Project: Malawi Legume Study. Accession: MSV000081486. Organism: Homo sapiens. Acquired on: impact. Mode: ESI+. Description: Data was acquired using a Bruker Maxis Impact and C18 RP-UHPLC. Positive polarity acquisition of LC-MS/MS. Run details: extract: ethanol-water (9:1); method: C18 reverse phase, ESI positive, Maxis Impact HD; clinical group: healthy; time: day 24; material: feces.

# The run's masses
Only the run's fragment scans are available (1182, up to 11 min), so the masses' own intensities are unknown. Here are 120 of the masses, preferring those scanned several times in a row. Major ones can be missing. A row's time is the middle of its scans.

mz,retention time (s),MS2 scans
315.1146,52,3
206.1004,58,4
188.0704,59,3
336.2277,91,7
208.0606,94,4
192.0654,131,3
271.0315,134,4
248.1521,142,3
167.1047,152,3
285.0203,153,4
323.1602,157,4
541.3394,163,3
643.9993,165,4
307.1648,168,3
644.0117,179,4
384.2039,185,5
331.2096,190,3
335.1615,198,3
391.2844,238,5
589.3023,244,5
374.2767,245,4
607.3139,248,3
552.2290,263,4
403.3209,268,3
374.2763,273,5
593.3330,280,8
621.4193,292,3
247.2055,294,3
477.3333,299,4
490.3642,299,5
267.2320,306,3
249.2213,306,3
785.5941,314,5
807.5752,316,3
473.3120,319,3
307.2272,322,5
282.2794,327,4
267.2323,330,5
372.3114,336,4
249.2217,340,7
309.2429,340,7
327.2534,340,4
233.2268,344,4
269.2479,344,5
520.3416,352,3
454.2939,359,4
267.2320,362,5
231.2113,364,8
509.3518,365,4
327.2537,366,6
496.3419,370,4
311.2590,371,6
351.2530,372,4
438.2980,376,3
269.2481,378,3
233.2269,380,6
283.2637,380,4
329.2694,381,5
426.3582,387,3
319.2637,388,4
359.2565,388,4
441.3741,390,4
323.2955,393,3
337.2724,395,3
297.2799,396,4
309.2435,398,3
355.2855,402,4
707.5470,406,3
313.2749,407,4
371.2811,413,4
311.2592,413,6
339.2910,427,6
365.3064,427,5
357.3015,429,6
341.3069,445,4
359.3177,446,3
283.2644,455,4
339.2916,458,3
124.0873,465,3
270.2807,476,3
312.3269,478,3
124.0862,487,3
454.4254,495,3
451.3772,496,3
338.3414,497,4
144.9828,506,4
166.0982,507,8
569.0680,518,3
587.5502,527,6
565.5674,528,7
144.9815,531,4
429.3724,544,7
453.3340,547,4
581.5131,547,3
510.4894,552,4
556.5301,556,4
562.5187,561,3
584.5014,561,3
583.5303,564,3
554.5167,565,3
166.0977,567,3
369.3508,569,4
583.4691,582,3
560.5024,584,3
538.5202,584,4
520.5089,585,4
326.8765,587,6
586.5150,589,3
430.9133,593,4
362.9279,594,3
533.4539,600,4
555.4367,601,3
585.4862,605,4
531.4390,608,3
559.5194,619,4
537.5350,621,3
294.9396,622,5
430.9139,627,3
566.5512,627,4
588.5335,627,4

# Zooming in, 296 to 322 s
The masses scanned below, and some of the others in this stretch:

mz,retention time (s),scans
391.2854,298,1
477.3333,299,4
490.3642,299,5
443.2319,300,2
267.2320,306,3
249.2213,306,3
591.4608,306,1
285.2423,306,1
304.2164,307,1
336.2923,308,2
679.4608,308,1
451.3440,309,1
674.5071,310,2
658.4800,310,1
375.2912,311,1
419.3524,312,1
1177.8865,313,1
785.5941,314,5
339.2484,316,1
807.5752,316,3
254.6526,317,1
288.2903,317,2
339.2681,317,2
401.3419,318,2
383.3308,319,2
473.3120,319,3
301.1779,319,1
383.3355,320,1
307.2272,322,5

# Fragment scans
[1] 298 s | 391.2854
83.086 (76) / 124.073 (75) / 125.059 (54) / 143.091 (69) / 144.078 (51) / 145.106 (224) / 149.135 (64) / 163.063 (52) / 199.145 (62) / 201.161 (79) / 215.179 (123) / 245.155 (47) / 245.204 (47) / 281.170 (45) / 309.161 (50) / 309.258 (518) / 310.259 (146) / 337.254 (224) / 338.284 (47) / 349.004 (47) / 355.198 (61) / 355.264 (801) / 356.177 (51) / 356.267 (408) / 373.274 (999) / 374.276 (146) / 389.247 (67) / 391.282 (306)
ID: Tentatively 12-Ketolithocholic acid, CC(CCC(=O)O)C1CCC2C3CCC4CC(O)CCC4(C)C3CC(=O)C12C (C24H38O4, [M+H]+). (p = 0.57). Likely class: Steroids and steroid derivatives.
Peaks:
  m/z 391.282 precursor
  m/z 373.274 C24H37O3+
  m/z 355.264 C24H35O2+
  m/z 337.254 C24H33O+
  m/z 309.258 C23H33+
  m/z 245.155 C16H21O2+
  m/z 215.179 C16H23+
  m/z 125.059 C7H9O2+
  m/z 83.086 C6H11+
Candidates for C24H38O4 [M+H]+, with the chance of each:
  57% 12-Ketolithocholic acid, CC(CCC(=O)O)C1CCC2C3CCC4CC(O)CCC4(C)C3CC(=O)C12C
  7% CC(CCC(=O)O)C1CCC2C3CCC4CCCCC4(C)C3C(=O)C(O)C12C
  4% 3beta-Hydroxy-11-oxo-5beta-cholan-24-oic Acid, CC(CCC(=O)O)C1CCC2C3CCC4CC(O)CCC4(C)C3C(=O)CC12C
  4% 3a,7k-chenodeoxy-cholic-acid, CC(CCC(=O)O)C1CCC2C3C(=O)CC4CC(O)CCC4(C)C3CCC12C
  4% 7beta-Hydroxy-12-oxo-5beta-cholan-24-oic Acid, CC(CCC(=O)O)C1CCC2C3C(O)CC4CCCCC4(C)C3CC(=O)C12C
  24% not listed

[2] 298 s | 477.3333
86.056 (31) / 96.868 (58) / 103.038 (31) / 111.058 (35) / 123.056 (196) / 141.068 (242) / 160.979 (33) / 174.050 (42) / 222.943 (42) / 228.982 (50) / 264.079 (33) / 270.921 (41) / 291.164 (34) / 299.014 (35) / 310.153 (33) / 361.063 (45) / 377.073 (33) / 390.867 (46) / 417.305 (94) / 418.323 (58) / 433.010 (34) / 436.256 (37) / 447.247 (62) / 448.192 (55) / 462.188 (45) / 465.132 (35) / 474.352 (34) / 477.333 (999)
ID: Tentative composition C27H45N2O5+.

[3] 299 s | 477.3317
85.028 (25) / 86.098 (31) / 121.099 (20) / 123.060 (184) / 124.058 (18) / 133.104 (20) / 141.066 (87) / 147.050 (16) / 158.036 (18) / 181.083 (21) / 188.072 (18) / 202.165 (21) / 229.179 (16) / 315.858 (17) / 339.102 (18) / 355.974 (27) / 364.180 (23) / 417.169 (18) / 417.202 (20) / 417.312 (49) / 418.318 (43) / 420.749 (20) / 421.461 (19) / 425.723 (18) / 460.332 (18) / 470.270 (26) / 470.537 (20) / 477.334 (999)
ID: Losses from the precursor: C2H4O2 to 417.312. Small ions: 141.066 C6H9N2O2+. No confident formula. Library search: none.

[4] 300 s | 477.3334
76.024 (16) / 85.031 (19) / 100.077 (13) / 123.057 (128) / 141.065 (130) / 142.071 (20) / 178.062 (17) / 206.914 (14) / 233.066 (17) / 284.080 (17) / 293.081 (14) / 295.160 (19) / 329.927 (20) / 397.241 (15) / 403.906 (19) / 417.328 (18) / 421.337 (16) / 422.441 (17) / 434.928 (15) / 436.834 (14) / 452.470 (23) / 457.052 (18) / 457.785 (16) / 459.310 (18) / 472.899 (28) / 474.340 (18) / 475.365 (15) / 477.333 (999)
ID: Tentative composition C27H45N2O5+.

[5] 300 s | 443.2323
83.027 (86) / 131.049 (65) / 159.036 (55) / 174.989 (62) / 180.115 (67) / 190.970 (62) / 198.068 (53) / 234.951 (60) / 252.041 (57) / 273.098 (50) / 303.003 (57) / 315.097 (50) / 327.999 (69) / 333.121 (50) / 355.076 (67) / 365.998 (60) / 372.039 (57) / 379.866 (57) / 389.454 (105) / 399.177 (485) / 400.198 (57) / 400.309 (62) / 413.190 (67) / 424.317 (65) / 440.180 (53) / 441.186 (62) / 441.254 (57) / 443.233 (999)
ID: Tentative composition C28H31N2O3+.

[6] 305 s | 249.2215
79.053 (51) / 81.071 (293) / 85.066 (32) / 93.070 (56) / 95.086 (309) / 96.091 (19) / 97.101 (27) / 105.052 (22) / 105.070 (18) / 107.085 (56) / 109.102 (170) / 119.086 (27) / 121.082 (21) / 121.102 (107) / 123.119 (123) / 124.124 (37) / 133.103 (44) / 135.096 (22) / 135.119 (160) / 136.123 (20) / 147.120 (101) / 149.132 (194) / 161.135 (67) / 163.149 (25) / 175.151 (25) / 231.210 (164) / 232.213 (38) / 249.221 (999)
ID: Ion formula C17H29O+; adduct and structure open. This scan alone may not settle the call. (p = 0.97).
Peaks:
  m/z 249.221 precursor
  m/z 231.210 C17H27+
  m/z 163.149 C12H19+
  m/z 149.132 C11H17+
  m/z 121.102 C9H13+
  m/z 119.086 C9H11+
  m/z 109.102 C8H13+
  m/z 107.085 C8H11+
  m/z 105.070 C8H9+
  m/z 97.101 C7H13+
  m/z 95.086 C7H11+
  m/z 93.070 C7H9+
  m/z 85.066 C5H9O+
Candidates for C17H28O [M+H]+, with the chance of each:
  18% sterol, OC1CCC2C(CCC3C4CCCC4CCC23)C1
  5% CC1=CCC(C2=CCCC(C(C)(C)O)C2)C1(C)C
  3% C=CC(O)C1C2CCC3C2C(C)(C)CCCC31C
  3% CC1CCCC(C2CC3CCC2(C)C3(C)C)C1=O
  71% not listed

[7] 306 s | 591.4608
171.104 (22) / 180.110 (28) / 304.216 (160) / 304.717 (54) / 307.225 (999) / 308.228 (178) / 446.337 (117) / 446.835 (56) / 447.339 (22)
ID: Tentative composition C34H64NaO6+. (p = 0.70).
Peaks:
  m/z 307.225 C17H32NaO3+

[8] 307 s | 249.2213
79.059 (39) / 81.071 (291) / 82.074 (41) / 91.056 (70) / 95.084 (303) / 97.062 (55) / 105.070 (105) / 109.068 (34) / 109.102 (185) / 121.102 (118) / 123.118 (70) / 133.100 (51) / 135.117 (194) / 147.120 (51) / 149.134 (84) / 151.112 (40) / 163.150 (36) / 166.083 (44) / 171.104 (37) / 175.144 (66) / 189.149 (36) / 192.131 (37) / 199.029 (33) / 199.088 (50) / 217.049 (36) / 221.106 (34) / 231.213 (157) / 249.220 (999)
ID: Ion formula C17H29O+; adduct and structure open. (p = 1.00).
Peaks:
  m/z 249.220 precursor
  m/z 231.213 C17H27+
  m/z 163.150 C12H19+
  m/z 151.112 C10H15O+
  m/z 149.134 C11H17+
  m/z 135.117 C10H15+
  m/z 123.118 C9H15+
  m/z 121.102 C9H13+
  m/z 109.102 C8H13+
  m/z 105.070 C8H9+
  m/z 91.056 C7H7+
  m/z 81.071 C6H9+

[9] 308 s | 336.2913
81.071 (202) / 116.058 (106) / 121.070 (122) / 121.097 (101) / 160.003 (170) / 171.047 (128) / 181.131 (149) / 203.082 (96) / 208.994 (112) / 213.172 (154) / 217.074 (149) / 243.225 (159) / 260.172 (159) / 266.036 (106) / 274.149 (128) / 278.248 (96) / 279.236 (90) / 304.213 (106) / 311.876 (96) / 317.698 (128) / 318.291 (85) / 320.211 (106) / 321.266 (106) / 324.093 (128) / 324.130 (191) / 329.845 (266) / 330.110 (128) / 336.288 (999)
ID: Tentative composition C21H38NO2+. Much of the strong signal is not assigned to this ion.

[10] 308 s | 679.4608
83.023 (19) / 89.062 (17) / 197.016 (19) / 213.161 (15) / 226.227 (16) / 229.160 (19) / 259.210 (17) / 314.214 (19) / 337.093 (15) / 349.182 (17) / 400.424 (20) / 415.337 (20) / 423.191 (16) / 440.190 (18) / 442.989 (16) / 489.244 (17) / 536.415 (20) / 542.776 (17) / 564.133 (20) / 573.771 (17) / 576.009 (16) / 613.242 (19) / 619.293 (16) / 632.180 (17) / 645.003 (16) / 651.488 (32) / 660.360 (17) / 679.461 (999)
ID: Tentative composition C33H68NaO12+. This ion alone may not settle the call.

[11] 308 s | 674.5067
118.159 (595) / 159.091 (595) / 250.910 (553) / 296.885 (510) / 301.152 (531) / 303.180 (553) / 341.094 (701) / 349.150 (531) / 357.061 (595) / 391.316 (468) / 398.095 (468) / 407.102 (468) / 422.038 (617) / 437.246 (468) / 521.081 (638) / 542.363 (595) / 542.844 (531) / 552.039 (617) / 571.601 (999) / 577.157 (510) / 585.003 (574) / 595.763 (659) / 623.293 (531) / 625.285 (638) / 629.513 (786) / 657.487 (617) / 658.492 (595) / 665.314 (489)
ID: Tentative composition C33H72NO12+. This scan alone may not settle the call. Much of the strong signal is not assigned to this ion.

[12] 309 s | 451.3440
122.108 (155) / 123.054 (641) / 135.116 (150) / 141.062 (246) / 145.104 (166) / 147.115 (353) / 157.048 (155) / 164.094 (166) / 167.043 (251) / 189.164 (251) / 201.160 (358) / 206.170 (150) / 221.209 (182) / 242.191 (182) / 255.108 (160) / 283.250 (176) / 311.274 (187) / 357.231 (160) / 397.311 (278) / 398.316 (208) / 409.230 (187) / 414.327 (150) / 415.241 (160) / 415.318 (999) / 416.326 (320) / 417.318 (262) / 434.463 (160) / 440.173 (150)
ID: Tentative composition C27H47O5+. Much of the strong signal is not assigned to this ion.

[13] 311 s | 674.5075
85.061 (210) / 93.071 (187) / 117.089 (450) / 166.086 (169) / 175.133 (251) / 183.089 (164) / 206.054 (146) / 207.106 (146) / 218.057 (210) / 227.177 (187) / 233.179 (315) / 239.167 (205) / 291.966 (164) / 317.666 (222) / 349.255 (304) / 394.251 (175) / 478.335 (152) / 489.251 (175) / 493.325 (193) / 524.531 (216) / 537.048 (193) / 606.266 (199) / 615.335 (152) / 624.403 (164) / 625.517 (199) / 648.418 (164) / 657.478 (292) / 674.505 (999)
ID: Tentative composition C33H72NO12+. This scan alone may not settle the call. Much of the strong signal is not assigned to this ion.

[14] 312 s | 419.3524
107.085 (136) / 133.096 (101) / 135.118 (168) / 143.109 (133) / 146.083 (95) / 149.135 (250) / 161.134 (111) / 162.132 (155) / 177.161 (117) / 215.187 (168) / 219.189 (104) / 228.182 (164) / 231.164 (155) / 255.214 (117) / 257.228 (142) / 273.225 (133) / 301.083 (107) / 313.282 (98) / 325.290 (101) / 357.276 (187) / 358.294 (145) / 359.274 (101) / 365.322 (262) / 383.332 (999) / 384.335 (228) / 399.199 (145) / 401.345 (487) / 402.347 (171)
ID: Ion formula C27H47O3+; adduct and structure open.

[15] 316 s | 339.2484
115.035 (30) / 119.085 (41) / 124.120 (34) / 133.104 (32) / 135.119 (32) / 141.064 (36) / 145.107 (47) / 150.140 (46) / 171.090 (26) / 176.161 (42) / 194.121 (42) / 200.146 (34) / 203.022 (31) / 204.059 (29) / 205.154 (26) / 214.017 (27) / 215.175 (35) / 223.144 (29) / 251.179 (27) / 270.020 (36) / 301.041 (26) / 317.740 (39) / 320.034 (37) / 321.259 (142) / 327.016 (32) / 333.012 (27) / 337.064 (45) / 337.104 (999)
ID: Tentative composition C18H36NaO4+. This scan alone may not settle the call. Much of the strong signal is not assigned to this ion.

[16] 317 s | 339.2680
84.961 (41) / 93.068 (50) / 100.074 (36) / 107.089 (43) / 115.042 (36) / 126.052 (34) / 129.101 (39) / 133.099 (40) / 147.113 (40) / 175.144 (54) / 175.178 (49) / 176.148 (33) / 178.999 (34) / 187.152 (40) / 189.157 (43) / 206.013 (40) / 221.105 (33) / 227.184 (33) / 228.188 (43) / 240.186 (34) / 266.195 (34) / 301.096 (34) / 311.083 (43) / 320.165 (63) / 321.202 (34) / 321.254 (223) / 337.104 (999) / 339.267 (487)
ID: Tentative composition C24H35O+. This scan alone may not settle the call. Much of the strong signal is not assigned to this ion.

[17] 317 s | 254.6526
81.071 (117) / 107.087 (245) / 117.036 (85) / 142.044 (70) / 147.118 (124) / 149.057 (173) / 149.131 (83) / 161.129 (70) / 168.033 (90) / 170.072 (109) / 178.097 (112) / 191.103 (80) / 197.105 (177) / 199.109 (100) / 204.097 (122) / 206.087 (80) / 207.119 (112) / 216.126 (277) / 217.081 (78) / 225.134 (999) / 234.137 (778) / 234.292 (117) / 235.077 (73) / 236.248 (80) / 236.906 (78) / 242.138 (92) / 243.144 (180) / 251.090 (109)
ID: No confident formula. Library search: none.

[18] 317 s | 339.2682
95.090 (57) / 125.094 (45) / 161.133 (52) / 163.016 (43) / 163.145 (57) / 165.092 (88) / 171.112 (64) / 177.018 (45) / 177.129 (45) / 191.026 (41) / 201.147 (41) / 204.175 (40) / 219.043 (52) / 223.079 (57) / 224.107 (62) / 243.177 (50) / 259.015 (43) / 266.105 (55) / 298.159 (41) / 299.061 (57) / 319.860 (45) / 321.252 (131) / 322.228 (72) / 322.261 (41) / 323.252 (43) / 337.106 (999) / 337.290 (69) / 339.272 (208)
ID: Tentative composition C24H35O+. This scan alone may not settle the call. Much of the strong signal is not assigned to this ion.

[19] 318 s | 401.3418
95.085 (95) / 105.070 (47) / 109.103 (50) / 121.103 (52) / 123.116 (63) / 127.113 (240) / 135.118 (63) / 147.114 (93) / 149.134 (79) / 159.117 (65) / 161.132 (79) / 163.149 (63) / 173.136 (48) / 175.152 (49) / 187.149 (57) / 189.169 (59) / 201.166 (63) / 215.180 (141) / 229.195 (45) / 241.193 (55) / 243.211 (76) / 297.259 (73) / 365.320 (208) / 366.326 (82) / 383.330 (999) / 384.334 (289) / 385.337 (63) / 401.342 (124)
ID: Tentatively 24-oxocholesterol (LMST01010133), CC(C)C(=O)CCC(C)C1CCC2C3CC=C4CC(O)CCC4(C)C3CCC12C or a related isomer (C27H44O2, [M+H]+). (p = 0.57). Likely class: Steroids and steroid derivatives.
Peaks:
  m/z 401.342 precursor
  m/z 383.330 C27H43O+
  m/z 365.320 C27H41+
  m/z 297.259 C22H33+
  m/z 243.211 C18H27+
  m/z 229.195 C17H25+
  m/z 215.180 C16H23+
  m/z 201.166 C15H21+
  m/z 187.149 C14H19+
  m/z 163.149 C12H19+
  m/z 159.117 C12H15+
  m/z 149.134 C11H17+
  m/z 135.118 C10H15+
  m/z 127.113 C8H15O+
  m/z 121.103 C9H13+
  m/z 105.070 C8H9+
  m/z 95.085 C7H11+
Candidates for C27H44O2 [M+H]+, with the chance of each:
  26% 24-oxocholesterol (LMST01010133), CC(C)C(=O)CCC(C)C1CCC2C3CC=C4CC(O)CCC4(C)C3CCC12C
  74% not listed

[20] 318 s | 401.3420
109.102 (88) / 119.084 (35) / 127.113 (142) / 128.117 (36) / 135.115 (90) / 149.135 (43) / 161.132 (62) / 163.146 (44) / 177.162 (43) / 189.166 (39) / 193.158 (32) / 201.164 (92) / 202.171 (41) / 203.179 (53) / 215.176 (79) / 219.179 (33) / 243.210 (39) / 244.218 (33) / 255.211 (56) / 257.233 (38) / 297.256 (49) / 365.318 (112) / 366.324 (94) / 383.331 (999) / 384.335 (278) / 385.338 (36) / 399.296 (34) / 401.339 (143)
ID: Tentatively 24-oxocholesterol (LMST01010133), CC(C)C(=O)CCC(C)C1CCC2C3CC=C4CC(O)CCC4(C)C3CCC12C or a related isomer (C27H44O2, [M+H]+). (p = 0.57). Likely class: Steroids and steroid derivatives.
Peaks:
  m/z 401.339 precursor
  m/z 383.331 C27H43O+
  m/z 255.211 C19H27+
  m/z 203.179 C15H23+
  m/z 201.164 C15H21+
  m/z 161.132 C12H17+
  m/z 127.113 C8H15O+
  m/z 109.102 C8H13+
Candidates for C27H44O2 [M+H]+, with the chance of each:
  26% 24-oxocholesterol (LMST01010133), CC(C)C(=O)CCC(C)C1CCC2C3CC=C4CC(O)CCC4(C)C3CCC12C
  74% not listed

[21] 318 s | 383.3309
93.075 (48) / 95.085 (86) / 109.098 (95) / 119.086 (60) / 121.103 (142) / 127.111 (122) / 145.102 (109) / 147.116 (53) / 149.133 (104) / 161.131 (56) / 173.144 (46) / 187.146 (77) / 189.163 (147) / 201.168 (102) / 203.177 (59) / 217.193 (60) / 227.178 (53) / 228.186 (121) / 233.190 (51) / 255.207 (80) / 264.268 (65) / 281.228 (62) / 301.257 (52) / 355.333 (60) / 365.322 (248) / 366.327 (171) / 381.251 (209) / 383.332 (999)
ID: Elutes with scan 19, and together they fit one molecule, C27H44O2, as [M+H]+ there and [M+H-H2O]+ here. That would make the ion C27H43O+.

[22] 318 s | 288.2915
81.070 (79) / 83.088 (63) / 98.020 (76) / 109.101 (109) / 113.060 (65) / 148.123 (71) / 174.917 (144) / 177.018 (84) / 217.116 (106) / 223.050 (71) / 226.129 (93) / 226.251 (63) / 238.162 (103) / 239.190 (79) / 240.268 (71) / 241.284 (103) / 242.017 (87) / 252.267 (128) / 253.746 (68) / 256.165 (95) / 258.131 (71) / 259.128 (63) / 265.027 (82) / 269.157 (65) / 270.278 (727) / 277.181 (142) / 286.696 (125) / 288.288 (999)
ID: Small ions: 81.070 C6H9+. No confident formula. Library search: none.

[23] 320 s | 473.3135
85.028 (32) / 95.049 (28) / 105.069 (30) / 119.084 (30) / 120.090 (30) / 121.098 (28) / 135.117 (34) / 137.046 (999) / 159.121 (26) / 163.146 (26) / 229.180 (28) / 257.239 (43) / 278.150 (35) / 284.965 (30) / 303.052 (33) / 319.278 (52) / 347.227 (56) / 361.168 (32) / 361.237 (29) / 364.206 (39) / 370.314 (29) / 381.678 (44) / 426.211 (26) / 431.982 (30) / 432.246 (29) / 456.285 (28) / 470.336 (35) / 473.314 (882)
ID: Formula candidates: C26H41N4O4+ 0.23. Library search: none.

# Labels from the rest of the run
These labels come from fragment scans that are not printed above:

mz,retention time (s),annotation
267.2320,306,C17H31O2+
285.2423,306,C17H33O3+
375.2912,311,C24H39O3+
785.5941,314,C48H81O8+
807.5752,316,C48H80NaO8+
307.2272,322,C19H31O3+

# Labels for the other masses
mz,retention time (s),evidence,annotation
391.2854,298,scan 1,"tentatively 12-Ketolithocholic acid, C24H38O4 [M+H]+"
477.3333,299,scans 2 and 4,tentatively C27H45N2O5+
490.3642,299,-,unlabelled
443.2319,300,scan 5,tentatively C28H31N2O3+
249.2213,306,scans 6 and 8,probably C17H29O+
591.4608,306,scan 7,tentatively C34H64NaO6+
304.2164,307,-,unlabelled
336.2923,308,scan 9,tentatively C21H38NO2+ (the spectrum may be mixed)
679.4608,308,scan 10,tentatively C33H68NaO12+
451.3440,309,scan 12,tentatively C27H47O5+ (the spectrum may be mixed)
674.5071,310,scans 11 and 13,tentatively C33H72NO12+ (the spectrum may be mixed)
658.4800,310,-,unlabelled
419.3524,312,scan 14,probably C27H47O3+
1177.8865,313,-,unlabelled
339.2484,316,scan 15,tentatively C18H36NaO4+ (the spectrum may be mixed)
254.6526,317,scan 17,unlabelled
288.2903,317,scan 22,unlabelled
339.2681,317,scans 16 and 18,tentatively C24H35O+ (the spectrum may be mixed)
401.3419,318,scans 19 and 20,"tentatively 24-oxocholesterol (LMST01010133) or an isomer, C27H44O2 [M+H]+"
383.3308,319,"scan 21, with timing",probably [M+H-H2O]+ of the molecule that gives 401.3419 (tentatively 24-oxocholesterol (LMST01010133) or an isomer)
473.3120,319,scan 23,unlabelled
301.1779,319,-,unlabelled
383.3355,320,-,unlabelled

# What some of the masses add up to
- At 318 s, 2 masses probably come from one molecule, tentatively 24-oxocholesterol (LMST01010133) or an isomer (C27H44O2): 401.3419 [M+H]+ and 383.3308 [M+H-H2O]+.